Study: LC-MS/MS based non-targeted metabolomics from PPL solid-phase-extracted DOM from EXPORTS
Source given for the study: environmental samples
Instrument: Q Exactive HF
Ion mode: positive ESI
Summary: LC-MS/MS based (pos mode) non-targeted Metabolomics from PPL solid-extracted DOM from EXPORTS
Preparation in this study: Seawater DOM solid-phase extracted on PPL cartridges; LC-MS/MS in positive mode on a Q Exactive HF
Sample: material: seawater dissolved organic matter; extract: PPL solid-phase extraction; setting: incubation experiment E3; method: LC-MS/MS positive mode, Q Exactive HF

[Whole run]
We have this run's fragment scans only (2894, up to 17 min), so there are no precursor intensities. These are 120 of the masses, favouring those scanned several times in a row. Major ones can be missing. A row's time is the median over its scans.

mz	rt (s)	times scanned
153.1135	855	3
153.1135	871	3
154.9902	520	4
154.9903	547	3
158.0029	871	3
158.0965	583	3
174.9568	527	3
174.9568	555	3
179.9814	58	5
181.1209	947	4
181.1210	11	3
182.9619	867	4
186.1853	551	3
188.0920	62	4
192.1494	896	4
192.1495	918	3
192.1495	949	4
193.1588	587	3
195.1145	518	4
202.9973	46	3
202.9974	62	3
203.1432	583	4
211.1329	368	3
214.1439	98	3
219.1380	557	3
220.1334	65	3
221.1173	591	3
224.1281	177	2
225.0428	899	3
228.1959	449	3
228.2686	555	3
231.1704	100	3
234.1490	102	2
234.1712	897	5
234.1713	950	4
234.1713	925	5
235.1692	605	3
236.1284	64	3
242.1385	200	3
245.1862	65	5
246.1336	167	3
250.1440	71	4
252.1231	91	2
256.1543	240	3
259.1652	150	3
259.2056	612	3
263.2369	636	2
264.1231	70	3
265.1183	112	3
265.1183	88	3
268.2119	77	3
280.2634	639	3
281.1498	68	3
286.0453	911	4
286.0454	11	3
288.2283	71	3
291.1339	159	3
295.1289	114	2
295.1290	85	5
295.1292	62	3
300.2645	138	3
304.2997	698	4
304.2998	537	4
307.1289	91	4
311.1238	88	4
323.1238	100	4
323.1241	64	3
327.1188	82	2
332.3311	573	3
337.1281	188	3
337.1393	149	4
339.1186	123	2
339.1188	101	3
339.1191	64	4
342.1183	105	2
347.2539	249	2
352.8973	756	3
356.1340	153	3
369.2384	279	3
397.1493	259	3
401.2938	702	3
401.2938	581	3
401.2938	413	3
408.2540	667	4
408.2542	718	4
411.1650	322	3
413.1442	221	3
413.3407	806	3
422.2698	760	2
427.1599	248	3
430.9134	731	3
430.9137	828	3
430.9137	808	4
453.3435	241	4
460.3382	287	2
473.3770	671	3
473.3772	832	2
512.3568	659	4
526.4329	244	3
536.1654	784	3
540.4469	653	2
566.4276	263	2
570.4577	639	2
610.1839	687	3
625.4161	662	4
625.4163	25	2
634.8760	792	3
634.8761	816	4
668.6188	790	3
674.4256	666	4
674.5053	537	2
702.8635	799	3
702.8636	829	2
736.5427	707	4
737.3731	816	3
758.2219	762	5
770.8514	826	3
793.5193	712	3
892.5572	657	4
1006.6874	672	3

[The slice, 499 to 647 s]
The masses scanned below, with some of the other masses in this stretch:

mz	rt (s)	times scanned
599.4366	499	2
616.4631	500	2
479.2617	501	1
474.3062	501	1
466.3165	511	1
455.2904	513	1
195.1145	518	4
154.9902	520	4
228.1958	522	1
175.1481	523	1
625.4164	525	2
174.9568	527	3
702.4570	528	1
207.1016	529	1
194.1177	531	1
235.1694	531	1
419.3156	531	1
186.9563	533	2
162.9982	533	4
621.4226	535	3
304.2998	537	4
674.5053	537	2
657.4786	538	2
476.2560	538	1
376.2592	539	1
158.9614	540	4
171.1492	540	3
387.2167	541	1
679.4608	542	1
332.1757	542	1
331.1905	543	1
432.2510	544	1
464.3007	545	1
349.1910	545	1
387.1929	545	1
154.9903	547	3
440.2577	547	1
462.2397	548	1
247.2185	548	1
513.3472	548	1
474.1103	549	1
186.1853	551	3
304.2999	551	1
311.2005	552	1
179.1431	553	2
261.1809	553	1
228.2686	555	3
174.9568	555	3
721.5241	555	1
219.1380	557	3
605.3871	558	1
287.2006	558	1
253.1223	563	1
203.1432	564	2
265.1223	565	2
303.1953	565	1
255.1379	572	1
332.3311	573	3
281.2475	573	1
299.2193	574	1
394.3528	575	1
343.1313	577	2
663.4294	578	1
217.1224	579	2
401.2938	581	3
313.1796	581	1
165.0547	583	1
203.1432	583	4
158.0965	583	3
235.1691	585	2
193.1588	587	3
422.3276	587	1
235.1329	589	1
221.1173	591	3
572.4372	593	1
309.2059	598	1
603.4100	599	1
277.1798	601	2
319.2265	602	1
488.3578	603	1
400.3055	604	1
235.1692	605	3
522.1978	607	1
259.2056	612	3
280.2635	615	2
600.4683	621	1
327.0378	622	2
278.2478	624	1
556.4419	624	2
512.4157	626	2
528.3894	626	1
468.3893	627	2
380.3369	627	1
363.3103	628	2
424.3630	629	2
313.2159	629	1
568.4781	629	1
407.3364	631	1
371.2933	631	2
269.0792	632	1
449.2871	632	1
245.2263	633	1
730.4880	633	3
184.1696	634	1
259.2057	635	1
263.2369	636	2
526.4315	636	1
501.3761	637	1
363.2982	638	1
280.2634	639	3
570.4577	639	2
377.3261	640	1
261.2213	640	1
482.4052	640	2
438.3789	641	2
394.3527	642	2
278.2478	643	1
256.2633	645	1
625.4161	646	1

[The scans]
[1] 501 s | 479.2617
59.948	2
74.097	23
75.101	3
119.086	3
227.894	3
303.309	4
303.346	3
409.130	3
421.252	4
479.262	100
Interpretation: Small ions: 119.086 C9H11+, 74.097 C4H12N+. No confident formula. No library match.

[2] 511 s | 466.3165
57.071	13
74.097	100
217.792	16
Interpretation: Ion formula probably C26H44NO6+.
Fragment ions: 74.097 = C4H12N+; 57.071 = C4H9+

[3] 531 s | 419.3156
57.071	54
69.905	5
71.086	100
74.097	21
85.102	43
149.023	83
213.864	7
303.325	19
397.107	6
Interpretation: C26H43O4+; most likely C26H42O4 as [M+H]+. No structure assigned.
Fragment ions: 149.023 = C8H5O3+; 85.102 = C6H13+; 71.086 = C5H11+; 57.071 = C4H9+

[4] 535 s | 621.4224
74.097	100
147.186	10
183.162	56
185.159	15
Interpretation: Small ions: 74.097 C4H12N+. Ranked ion formulas (unconfirmed): C33H57N4O7+, score 0.09. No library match.

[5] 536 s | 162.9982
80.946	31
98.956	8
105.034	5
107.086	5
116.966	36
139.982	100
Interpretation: Likely inorganic or metal-containing ion.

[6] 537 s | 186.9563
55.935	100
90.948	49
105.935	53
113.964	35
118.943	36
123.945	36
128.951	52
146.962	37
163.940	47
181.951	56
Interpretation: Likely inorganic or metal-containing ion.

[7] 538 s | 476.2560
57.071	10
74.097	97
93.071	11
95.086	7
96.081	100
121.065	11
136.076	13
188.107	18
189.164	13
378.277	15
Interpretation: Small ions: 121.065 C8H9O+, 96.081 C6H10N+, 95.086 C7H11+, 93.071 C7H9+, 74.097 C4H12N+. No confident formula. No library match.

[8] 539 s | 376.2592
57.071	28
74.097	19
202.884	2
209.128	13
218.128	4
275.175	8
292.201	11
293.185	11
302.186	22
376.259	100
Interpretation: [M+H]+ of C21H33N3O3, probably CC(C)(C)C(=O)Nc1cc(NC(=O)C(C)(C)C)cc(NC(=O)C(C)(C)C)c1.
Structure candidates for C21H33N3O3 [M+H]+, most likely first: CC(C)(C)C(=O)Nc1cc(NC(=O)C(C)(C)C)cc(NC(=O)C(C)(C)C)c1 0.72; something else 0.28
Fragment ions: 376.259 = precursor; 302.186 = C17H24N3O2+ (C4H10O lost); 275.175 = C16H23N2O2+; 209.128 = C11H17N2O2+; 74.097 = C4H12N+; 57.071 = C4H9+

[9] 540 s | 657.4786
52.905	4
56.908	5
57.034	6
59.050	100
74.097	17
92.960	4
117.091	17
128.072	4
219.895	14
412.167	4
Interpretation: [M+H]+ of C33H68O12, probably PPG (11), CC(O)COC(C)COC(C)COC(C)COC(C)COC(C)COC(C)COC(C)COC(C)COC(C)COC(C)CO. A better scan would help confirm this.
Structure candidates for C33H68O12 [M+H]+, most likely first: PPG (11), CC(O)COC(C)COC(C)COC(C)COC(C)COC(C)COC(C)COC(C)COC(C)COC(C)COC(C)CO 0.72; something else 0.28
Fragment ions: 117.091 = C6H13O2+; 59.050 = C3H7O+; 57.034 = C3H5O+

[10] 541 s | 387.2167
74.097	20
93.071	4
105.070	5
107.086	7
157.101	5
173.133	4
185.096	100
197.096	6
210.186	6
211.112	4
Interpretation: Ion formula probably C23H31O5+.
Fragment ions: 211.112 = C15H15O+; 197.096 = C14H13O+; 185.096 = C13H13O+; 173.133 = C13H17+; 157.101 = C12H13+; 107.086 = C8H11+; 105.070 = C8H9+; 93.071 = C7H9+

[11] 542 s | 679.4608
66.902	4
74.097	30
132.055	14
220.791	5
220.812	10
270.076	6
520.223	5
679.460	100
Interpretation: Appears at about the same time as scan 9, and together they fit one molecule, C33H68O12, as [M+H]+ there and [M+Na]+ here. The ion is then C33H68NaO12+.

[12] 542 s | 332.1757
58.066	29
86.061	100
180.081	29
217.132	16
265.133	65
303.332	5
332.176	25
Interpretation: Small ions: 86.061 C4H8NO+, 58.066 C3H8N+. No confident formula. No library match.

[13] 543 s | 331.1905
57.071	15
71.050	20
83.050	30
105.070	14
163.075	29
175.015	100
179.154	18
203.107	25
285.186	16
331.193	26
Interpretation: Ion formula probably C20H27O4+.
Fragment ions: 331.193 = precursor; 285.186 = C19H25O2+ (CH2O2 lost); 203.107 = C13H15O2+; 163.075 = C10H11O2+; 105.070 = C8H9+; 83.050 = C5H7O+; 71.050 = C4H7O+; 57.071 = C4H9+

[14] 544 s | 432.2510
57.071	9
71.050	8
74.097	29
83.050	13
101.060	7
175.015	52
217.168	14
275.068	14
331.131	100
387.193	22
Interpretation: Small ions: 101.060 C5H9O2+, 83.050 C5H7O+, 74.097 C4H12N+, 71.050 C4H7O+, 57.071 C4H9+. No confident formula. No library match.

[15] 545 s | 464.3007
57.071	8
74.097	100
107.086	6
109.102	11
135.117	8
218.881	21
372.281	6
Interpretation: Ion formula probably C26H42NO6+.
Fragment ions: 135.117 = C10H15+; 109.102 = C8H13+; 107.086 = C8H11+; 74.097 = C4H12N+; 57.071 = C4H9+

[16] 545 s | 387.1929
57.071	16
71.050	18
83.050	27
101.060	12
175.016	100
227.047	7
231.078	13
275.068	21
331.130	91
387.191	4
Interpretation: Ion formula probably C21H27N2O5+.
Fragment ions: 387.191 = precursor; 331.130 = C17H19N2O5+ (C4H8 lost); 275.068 = C13H11N2O5+; 101.060 = C5H9O2+; 83.050 = C5H7O+; 71.050 = C4H7O+; 57.071 = C4H9+

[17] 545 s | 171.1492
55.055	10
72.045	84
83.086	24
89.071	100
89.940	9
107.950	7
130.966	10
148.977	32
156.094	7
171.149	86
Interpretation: [M+H]+ of C9H18N2O; best candidate, uncertain: 3-Cyclohexyl-1,1-dimethylurea, CN(C)C(=O)NC1CCCCC1.
Structure candidates for C9H18N2O [M+H]+, most likely first: 3-Cyclohexyl-1,1-dimethylurea, CN(C)C(=O)NC1CCCCC1 0.55; something else 0.45
Fragment ions: 171.149 = precursor; 89.071 = C3H9N2O+ (C6H10 lost); 83.086 = C6H11+ (C3H8N2O lost); 72.045 = C3H6NO+ (C6H13N lost); 55.055 = C4H7+

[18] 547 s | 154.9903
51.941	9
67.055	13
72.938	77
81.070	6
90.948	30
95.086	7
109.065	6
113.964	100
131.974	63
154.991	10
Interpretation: Likely inorganic or metal-containing ion.

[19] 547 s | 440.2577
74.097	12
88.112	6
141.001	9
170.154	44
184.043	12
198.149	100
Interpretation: Ranked ion formulas (unconfirmed): C22H38N3O4S+, score 0.81. Top candidate: [M+H]+ of C22H37N3O4S. Assuming C22H38N3O4S+: peaks explained: 198.149 C11H20NO2+, 184.043 C8H10NO2S+, 170.154 C10H20NO+, 141.001 C6H5O2S+, 88.112 C5H14N+, 74.097 C4H12N+. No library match.

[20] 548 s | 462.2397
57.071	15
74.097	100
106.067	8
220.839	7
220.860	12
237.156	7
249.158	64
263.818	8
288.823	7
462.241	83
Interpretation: Small ions: 74.097 C4H12N+, 57.071 C4H9+. No confident formula. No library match.

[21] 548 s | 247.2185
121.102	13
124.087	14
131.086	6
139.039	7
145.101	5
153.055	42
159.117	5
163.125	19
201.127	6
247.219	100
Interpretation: Small ions: 145.101 C11H13+, 131.086 C10H11+, 121.102 C9H13+. No confident formula. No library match.

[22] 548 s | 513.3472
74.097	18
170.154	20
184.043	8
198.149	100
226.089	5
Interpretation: Small ions: 170.154 C10H20NO+, 74.097 C4H12N+. No confident formula. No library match.

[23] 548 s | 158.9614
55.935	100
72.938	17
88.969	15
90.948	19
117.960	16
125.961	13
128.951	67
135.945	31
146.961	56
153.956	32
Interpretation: Likely salt cluster ion.

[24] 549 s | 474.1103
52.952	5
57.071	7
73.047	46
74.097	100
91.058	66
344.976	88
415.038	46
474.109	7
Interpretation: Losses from the precursor: C3H9N to 415.038. Small ions: 74.097 C4H12N+. No confident formula. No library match.

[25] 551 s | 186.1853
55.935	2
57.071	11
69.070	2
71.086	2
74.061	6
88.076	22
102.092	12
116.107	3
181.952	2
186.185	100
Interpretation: [M+H]+ of C11H23NO; probably undecanamide, CCCCCCCCCCC(N)=O or a near isomer. Class: Fatty Acyls.
Fragment ions: 186.185 = precursor; 116.107 = C6H14NO+ (C5H10 lost); 102.092 = C5H12NO+ (C6H12 lost); 88.076 = C4H10NO+ (C7H14 lost); 74.061 = C3H8NO+; 71.086 = C5H11+; 69.070 = C5H9+; 57.071 = C4H9+

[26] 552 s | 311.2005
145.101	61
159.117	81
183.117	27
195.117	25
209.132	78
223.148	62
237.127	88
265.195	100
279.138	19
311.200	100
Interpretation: The ion is C21H27O2+.
Fragment ions: 311.200 = precursor; 237.127 = C17H17O+ (C4H10O lost); 223.148 = C17H19+ (C4H8O2 lost); 209.132 = C16H17+; 195.117 = C15H15+; 183.117 = C14H15+; 159.117 = C12H15+; 145.101 = C11H13+

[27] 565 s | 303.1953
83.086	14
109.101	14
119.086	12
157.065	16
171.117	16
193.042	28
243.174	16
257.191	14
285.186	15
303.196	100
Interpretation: The ion is C19H27O3+.
Fragment ions: 303.196 = precursor; 285.186 = C19H25O2+ (H2O lost); 257.191 = C18H25O+ (CH2O2 lost); 171.117 = C13H15+; 157.065 = C11H9O+; 119.086 = C9H11+; 109.101 = C8H13+; 83.086 = C6H11+

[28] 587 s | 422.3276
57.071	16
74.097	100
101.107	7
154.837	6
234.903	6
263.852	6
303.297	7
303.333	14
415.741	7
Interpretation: Small ions: 101.107 C5H13N2+, 74.097 C4H12N+. Ranked ion formulas (unconfirmed): C26H40N5+, score 0.17; C25H44NO4+, score 0.10. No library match.

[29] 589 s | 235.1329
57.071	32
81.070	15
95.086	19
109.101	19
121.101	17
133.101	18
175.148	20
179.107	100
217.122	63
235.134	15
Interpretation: C14H19O3+; most likely C14H18O3 as [M+H]+. No structure assigned.
Fragment ions: 235.134 = precursor; 217.122 = C14H17O2+ (H2O lost); 179.107 = C11H15O2+ (C3H4O lost); 133.101 = C10H13+; 121.101 = C9H13+; 109.101 = C8H13+; 95.086 = C7H11+; 81.070 = C6H9+; 57.071 = C4H9+

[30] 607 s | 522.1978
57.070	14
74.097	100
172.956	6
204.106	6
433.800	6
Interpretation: Small ions: 74.097 C4H12N+, 57.070 C4H9+. No confident formula. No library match.

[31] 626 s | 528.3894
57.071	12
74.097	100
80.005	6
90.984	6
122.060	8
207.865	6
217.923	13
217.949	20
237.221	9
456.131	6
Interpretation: Ion formula probably C29H54NO7+. This ion alone may not settle the call.
Fragment ions: 122.060 = C7H8NO+; 74.097 = C4H12N+; 57.071 = C4H9+

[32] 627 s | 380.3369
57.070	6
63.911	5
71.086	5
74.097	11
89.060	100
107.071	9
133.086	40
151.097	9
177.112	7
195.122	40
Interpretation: [M+NH4]+ of C20H42O5; a weak lead is 3,6,9,12-Tetraoxatetracosan-1-ol, CCCCCCCCCCCCOCCOCCOCCOCCO or something close to it.
Fragment ions: 151.097 = C6H15O4+; 107.071 = C4H11O3+; 71.086 = C5H11+; 57.070 = C4H9+

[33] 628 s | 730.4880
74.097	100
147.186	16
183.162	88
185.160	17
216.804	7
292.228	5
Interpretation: Small ions: 74.097 C4H12N+. Ranked ion formulas (unconfirmed): C42H68NO9+, score 0.38. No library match.

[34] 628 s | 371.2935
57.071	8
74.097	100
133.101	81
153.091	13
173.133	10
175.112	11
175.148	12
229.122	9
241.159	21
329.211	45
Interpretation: Likely siloxane background ion. A better scan would help confirm this.

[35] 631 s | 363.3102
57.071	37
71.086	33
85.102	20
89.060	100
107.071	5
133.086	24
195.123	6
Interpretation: Elutes with scan 32, and the two masses fit one molecule, C20H42O5, as [M+NH4]+ there and [M+H]+ here. [M+H]+ of 3,6,9,12-Tetraoxatetracosan-1-ol (C20H42O5); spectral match. O(CCOCCCCCCCCCCCC)CCOCCOCCO The spectrum does not place double bonds or branches.
Fragment ions: 195.123 = C8H19O5+; 107.071 = C4H11O3+; 85.102 = C6H13+; 71.086 = C5H11+; 57.071 = C4H9+

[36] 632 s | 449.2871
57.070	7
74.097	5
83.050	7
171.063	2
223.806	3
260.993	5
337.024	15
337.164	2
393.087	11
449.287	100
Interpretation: Small ions: 83.050 C5H7O+, 74.097 C4H12N+, 57.070 C4H9+. No confident formula. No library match.

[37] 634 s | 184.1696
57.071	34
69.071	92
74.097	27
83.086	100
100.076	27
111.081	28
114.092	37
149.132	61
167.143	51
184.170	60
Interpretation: The ion is C11H22NO+.
Structure candidates for C11H23NO2 [M+H-H2O]+, most likely first: 3-hydroxyundecanamide, CCCCCCCCC(O)CC(N)=O 0.23; something else 0.77
Fragment ions: 184.170 = precursor; 167.143 = C11H19O+ (NH3 lost); 149.132 = C11H17+ (H2O + NH3 lost); 114.092 = C6H12NO+ (C5H10 lost); 111.081 = C7H11O+ (C4H11N lost); 100.076 = C5H10NO+ (C6H12 lost); 83.086 = C6H11+; 74.097 = C4H12N+; 69.071 = C5H9+; 57.071 = C4H9+

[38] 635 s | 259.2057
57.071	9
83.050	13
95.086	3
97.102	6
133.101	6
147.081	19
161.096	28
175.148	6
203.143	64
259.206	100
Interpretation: The ion is C18H27O+.
Fragment ions: 259.206 = precursor; 203.143 = C14H19O+ (C4H8 lost); 175.148 = C13H19+ (C5H8O lost); 161.096 = C11H13O+ (C7H14 lost); 147.081 = C10H11O+; 133.101 = C10H13+; 97.102 = C7H13+; 95.086 = C7H11+; 83.050 = C5H7O+; 57.071 = C4H9+

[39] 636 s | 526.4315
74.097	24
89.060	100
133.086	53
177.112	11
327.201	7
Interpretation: The ion is C27H60NO8+. Class: Organooxygen compounds.
Fragment ions: 327.201 = C14H31O8+

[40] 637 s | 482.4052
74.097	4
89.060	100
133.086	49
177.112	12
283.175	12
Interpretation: C25H56NO7+; most likely C25H52O7 as [M+NH4]+. No structure assigned.
Structure candidates for C25H52O7 [M+NH4]+, most likely first: CCCCCCCCCCCCCOCCOCCOCCOCCOCCOCCO 0.21; CCCCCCCCCCCC(C)OCCOCCOCCOCCOCCOCCO (in silico) 0.12; CC(C)CCCCCCCCCCOCCOCCOCCOCCOCCOCCO 0.03; something else 0.64
Fragment ions: 283.175 = C12H27O7+

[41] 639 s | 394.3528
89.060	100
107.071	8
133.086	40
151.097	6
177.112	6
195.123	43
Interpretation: C21H48NO5+; most likely C21H44O5 as [M+NH4]+. No structure assigned. Class: Organooxygen compounds.
Structure candidates for C21H44O5 [M+NH4]+, most likely first: 2-[2-[2-(2-tridecoxyethoxy)ethoxy]ethoxy]ethanol, CCCCCCCCCCCCCOCCOCCOCCOCCO 0.13; 2-[2-[2-(2-tridecan-7-yloxyethoxy)ethoxy]ethoxy]ethanol, CCCCCCC(CCCCCC)OCCOCCOCCOCCO 0.06; CCCCCCCCCCCC(C)OCCOCCOCCOCCO (in silico) 0.04; something else 0.77
Fragment ions: 195.123 = C8H19O5+; 151.097 = C6H15O4+; 107.071 = C4H11O3+

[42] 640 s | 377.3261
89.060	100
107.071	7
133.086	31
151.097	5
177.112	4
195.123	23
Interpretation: Elutes with scan 41, and the two masses fit one molecule, C21H44O5, as [M+NH4]+ there and [M+H]+ here. [M+H]+ of C21H44O5; a weak lead is 2-[2-[2-(2-tridecoxyethoxy)ethoxy]ethoxy]ethanol, CCCCCCCCCCCCCOCCOCCOCCOCCO or something close to it. Class: Organooxygen compounds.
Fragment ions: 195.123 = C8H19O5+; 151.097 = C6H15O4+; 107.071 = C4H11O3+

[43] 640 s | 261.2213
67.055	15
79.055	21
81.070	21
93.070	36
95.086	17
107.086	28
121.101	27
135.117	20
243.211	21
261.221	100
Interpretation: The ion is C18H29O+.
Fragment ions: 261.221 = precursor; 243.211 = C18H27+ (H2O lost); 135.117 = C10H15+; 121.101 = C9H13+; 107.086 = C8H11+; 95.086 = C7H11+; 93.070 = C7H9+; 81.070 = C6H9+; 79.055 = C6H7+; 67.055 = C5H7+

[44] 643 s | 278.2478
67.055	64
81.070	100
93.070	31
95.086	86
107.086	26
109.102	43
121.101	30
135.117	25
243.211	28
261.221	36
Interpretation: The ion is C18H32NO+. Class: Fatty Acyls.
Fragment ions: 261.221 = C18H29O+ (NH3 lost); 243.211 = C18H27+ (H2O + NH3 lost); 135.117 = C10H15+; 121.101 = C9H13+; 109.102 = C8H13+; 107.086 = C8H11+; 95.086 = C7H11+; 93.070 = C7H9+; 81.070 = C6H9+; 67.055 = C5H7+

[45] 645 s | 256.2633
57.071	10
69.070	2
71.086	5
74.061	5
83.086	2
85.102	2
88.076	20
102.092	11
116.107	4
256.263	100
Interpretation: Putatively Palmitamide (C16H33NO, [M+H]+): CCCCCCCCCCCCCCCC(N)=O The spectrum does not place double bonds or branches. (Lipids and lipid-like molecules / Fatty Acyls).
Fragment ions: 256.263 = precursor; 116.107 = C6H14NO+; 102.092 = C5H12NO+; 88.076 = C4H10NO+; 85.102 = C6H13+; 83.086 = C6H11+; 74.061 = C3H8NO+; 71.086 = C5H11+; 69.070 = C5H9+; 57.071 = C4H9+

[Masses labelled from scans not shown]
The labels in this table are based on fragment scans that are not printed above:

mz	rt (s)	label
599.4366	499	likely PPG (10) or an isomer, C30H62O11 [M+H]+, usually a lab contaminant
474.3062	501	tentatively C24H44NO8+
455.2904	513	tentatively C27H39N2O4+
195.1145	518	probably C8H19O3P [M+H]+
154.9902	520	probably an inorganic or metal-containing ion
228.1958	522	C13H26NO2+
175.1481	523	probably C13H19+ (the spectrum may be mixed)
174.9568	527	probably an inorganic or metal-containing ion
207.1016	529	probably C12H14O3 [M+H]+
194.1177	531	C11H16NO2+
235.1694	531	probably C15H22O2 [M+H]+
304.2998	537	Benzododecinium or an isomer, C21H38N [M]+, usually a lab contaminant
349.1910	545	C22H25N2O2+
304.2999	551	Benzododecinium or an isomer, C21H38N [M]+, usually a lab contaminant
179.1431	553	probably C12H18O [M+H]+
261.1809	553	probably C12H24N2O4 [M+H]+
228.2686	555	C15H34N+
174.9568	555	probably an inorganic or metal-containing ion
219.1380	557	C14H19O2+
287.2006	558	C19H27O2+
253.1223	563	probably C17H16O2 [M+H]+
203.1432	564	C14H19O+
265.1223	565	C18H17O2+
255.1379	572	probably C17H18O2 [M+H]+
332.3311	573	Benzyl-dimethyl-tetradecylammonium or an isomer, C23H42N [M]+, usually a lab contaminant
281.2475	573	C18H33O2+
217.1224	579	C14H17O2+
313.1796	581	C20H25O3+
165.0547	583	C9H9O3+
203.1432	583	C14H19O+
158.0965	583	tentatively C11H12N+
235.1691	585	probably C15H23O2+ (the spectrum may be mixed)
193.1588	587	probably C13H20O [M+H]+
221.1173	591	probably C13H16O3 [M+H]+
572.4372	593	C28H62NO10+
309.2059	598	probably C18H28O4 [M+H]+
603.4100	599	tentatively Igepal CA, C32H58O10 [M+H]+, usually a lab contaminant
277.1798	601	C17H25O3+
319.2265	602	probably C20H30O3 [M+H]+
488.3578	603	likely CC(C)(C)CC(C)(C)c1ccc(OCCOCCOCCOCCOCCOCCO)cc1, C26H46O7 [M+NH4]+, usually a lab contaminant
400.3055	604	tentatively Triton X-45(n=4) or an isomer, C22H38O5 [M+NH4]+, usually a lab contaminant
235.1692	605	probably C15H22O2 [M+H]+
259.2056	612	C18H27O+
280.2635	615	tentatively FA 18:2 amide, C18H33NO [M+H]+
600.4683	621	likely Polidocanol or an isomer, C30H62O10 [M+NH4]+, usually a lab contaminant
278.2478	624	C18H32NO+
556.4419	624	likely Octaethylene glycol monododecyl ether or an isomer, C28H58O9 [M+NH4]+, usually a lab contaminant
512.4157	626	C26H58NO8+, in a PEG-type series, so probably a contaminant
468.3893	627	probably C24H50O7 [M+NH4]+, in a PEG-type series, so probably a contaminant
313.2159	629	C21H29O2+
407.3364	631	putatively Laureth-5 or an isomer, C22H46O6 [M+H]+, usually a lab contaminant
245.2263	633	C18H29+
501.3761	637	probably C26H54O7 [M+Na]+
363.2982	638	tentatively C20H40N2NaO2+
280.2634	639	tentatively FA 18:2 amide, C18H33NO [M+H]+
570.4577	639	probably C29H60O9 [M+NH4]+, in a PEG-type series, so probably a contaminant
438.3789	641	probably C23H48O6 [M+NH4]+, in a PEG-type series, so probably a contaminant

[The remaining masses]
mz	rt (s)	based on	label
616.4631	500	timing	probably [M+NH4]+ of the molecule that gives 599.4366 (likely PPG (10) or an isomer), usually a lab contaminant
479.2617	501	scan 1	unknown
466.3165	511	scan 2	tentatively C26H44NO6+
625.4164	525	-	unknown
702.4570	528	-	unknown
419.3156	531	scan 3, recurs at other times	probably C26H42O4 [M+H]+ (perhaps background, or a peak's tail)
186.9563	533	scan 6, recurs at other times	probably an inorganic or metal-containing ion (perhaps background, or a peak's tail)
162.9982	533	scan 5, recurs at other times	probably an inorganic or metal-containing ion (perhaps background, or a peak's tail)
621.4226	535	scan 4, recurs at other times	unknown (perhaps background, or a peak's tail)
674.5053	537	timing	probably [M+NH4]+ of the molecule that gives 657.4786 (likely PPG (11)), usually a lab contaminant
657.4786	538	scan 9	likely PPG (11), C33H68O12 [M+H]+, usually a lab contaminant
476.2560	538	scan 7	unknown
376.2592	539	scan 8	likely CC(C)(C)C(=O)Nc1cc(NC(=O)C(C)(C)C)cc(NC(=O)C(C)(C)C)c1, C21H33N3O3 [M+H]+, usually a lab contaminant
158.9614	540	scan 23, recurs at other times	probably a salt cluster ion (perhaps background, or a peak's tail)
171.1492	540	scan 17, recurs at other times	tentatively 3-Cyclohexyl-1,1-dimethylurea, C9H18N2O [M+H]+ (perhaps background, or a peak's tail)
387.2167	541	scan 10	tentatively C23H31O5+
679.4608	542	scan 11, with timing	probably [M+Na]+ of the molecule that gives 657.4786 (likely PPG (11)), usually a lab contaminant
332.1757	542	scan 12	unknown
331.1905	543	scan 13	tentatively C20H27O4+
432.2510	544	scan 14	unknown
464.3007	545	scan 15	tentatively C26H42NO6+
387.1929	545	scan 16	tentatively C21H27N2O5+
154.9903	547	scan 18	probably an inorganic or metal-containing ion
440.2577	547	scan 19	unknown
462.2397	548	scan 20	unknown
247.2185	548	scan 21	unknown
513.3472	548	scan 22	unknown
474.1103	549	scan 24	unknown
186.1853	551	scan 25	likely undecanamide or an isomer, C11H23NO [M+H]+
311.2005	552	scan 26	C21H27O2+
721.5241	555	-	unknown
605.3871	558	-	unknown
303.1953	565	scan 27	C19H27O3+
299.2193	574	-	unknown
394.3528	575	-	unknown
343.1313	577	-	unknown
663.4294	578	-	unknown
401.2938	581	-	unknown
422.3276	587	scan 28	unknown
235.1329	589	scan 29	probably C14H18O3 [M+H]+
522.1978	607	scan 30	unknown
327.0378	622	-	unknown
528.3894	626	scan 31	tentatively C29H54NO7+
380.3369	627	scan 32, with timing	probably [M+NH4]+ of the molecule that gives 363.3103 (putatively 3,6,9,12-Tetraoxatetracosan-1-ol or an isomer), usually a lab contaminant
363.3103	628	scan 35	putatively 3,6,9,12-Tetraoxatetracosan-1-ol or an isomer, C20H42O5 [M+H]+, usually a lab contaminant
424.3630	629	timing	probably [M+NH4]+ of the molecule that gives 407.3364 (putatively Laureth-5 or an isomer), usually a lab contaminant
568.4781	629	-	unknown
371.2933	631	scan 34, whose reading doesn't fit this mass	unknown
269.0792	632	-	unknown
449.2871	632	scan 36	unknown
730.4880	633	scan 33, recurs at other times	unknown (perhaps background, or a peak's tail)
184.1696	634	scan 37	C11H22NO+
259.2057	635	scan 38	C18H27O+
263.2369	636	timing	probably [M+H-NH3]+ of the molecule that gives 280.2634 (tentatively FA 18:2 amide)
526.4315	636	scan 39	C27H60NO8+, in a PEG-type series, so probably a contaminant
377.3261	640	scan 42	tentatively 2-[2-[2-(2-tridecoxyethoxy)ethoxy]ethoxy]ethanol or an isomer, C21H44O5 [M+H]+, usually a lab contaminant
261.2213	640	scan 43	C18H29O+
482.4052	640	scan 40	probably C25H52O7 [M+NH4]+, in a PEG-type series, so probably a contaminant
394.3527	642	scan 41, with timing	probably [M+NH4]+ of the molecule that gives 377.3261 (C21H44O5), usually a lab contaminant
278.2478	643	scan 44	C18H32NO+
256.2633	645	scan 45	putatively Palmitamide or an isomer, C16H33NO [M+H]+, usually a lab contaminant
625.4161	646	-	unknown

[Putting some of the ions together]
- At 499 s, 2 masses probably come from one molecule, likely PPG (10) or an isomer (C30H62O11), usually a lab contaminant: 599.4366 [M+H]+ and 616.4631 [M+NH4]+.
- At 538 s, 3 masses probably come from one molecule, likely PPG (11) (C33H68O12), usually a lab contaminant: 657.4786 [M+H]+, 679.4608 [M+Na]+ and 674.5053 [M+NH4]+.
- At 628 s, 2 masses probably come from one molecule, putatively 3,6,9,12-Tetraoxatetracosan-1-ol or an isomer (C20H42O5), usually a lab contaminant: 363.3103 [M+H]+ and 380.3369 [M+NH4]+.
- At 631 s, 2 masses probably come from one molecule, putatively Laureth-5 or an isomer (C22H46O6), usually a lab contaminant: 407.3364 [M+H]+ and 424.3630 [M+NH4]+.
- At 639 s, 2 masses probably come from one molecule, tentatively FA 18:2 amide (C18H33NO): 280.2634 [M+H]+ and 263.2369 [M+H-NH3]+.
- At 640 s, 2 masses probably come from one molecule, tentatively 2-[2-[2-(2-tridecoxyethoxy)ethoxy]ethoxy]ethanol or an isomer (C21H44O5), usually a lab contaminant: 377.3261 [M+H]+ and 394.3527 [M+NH4]+.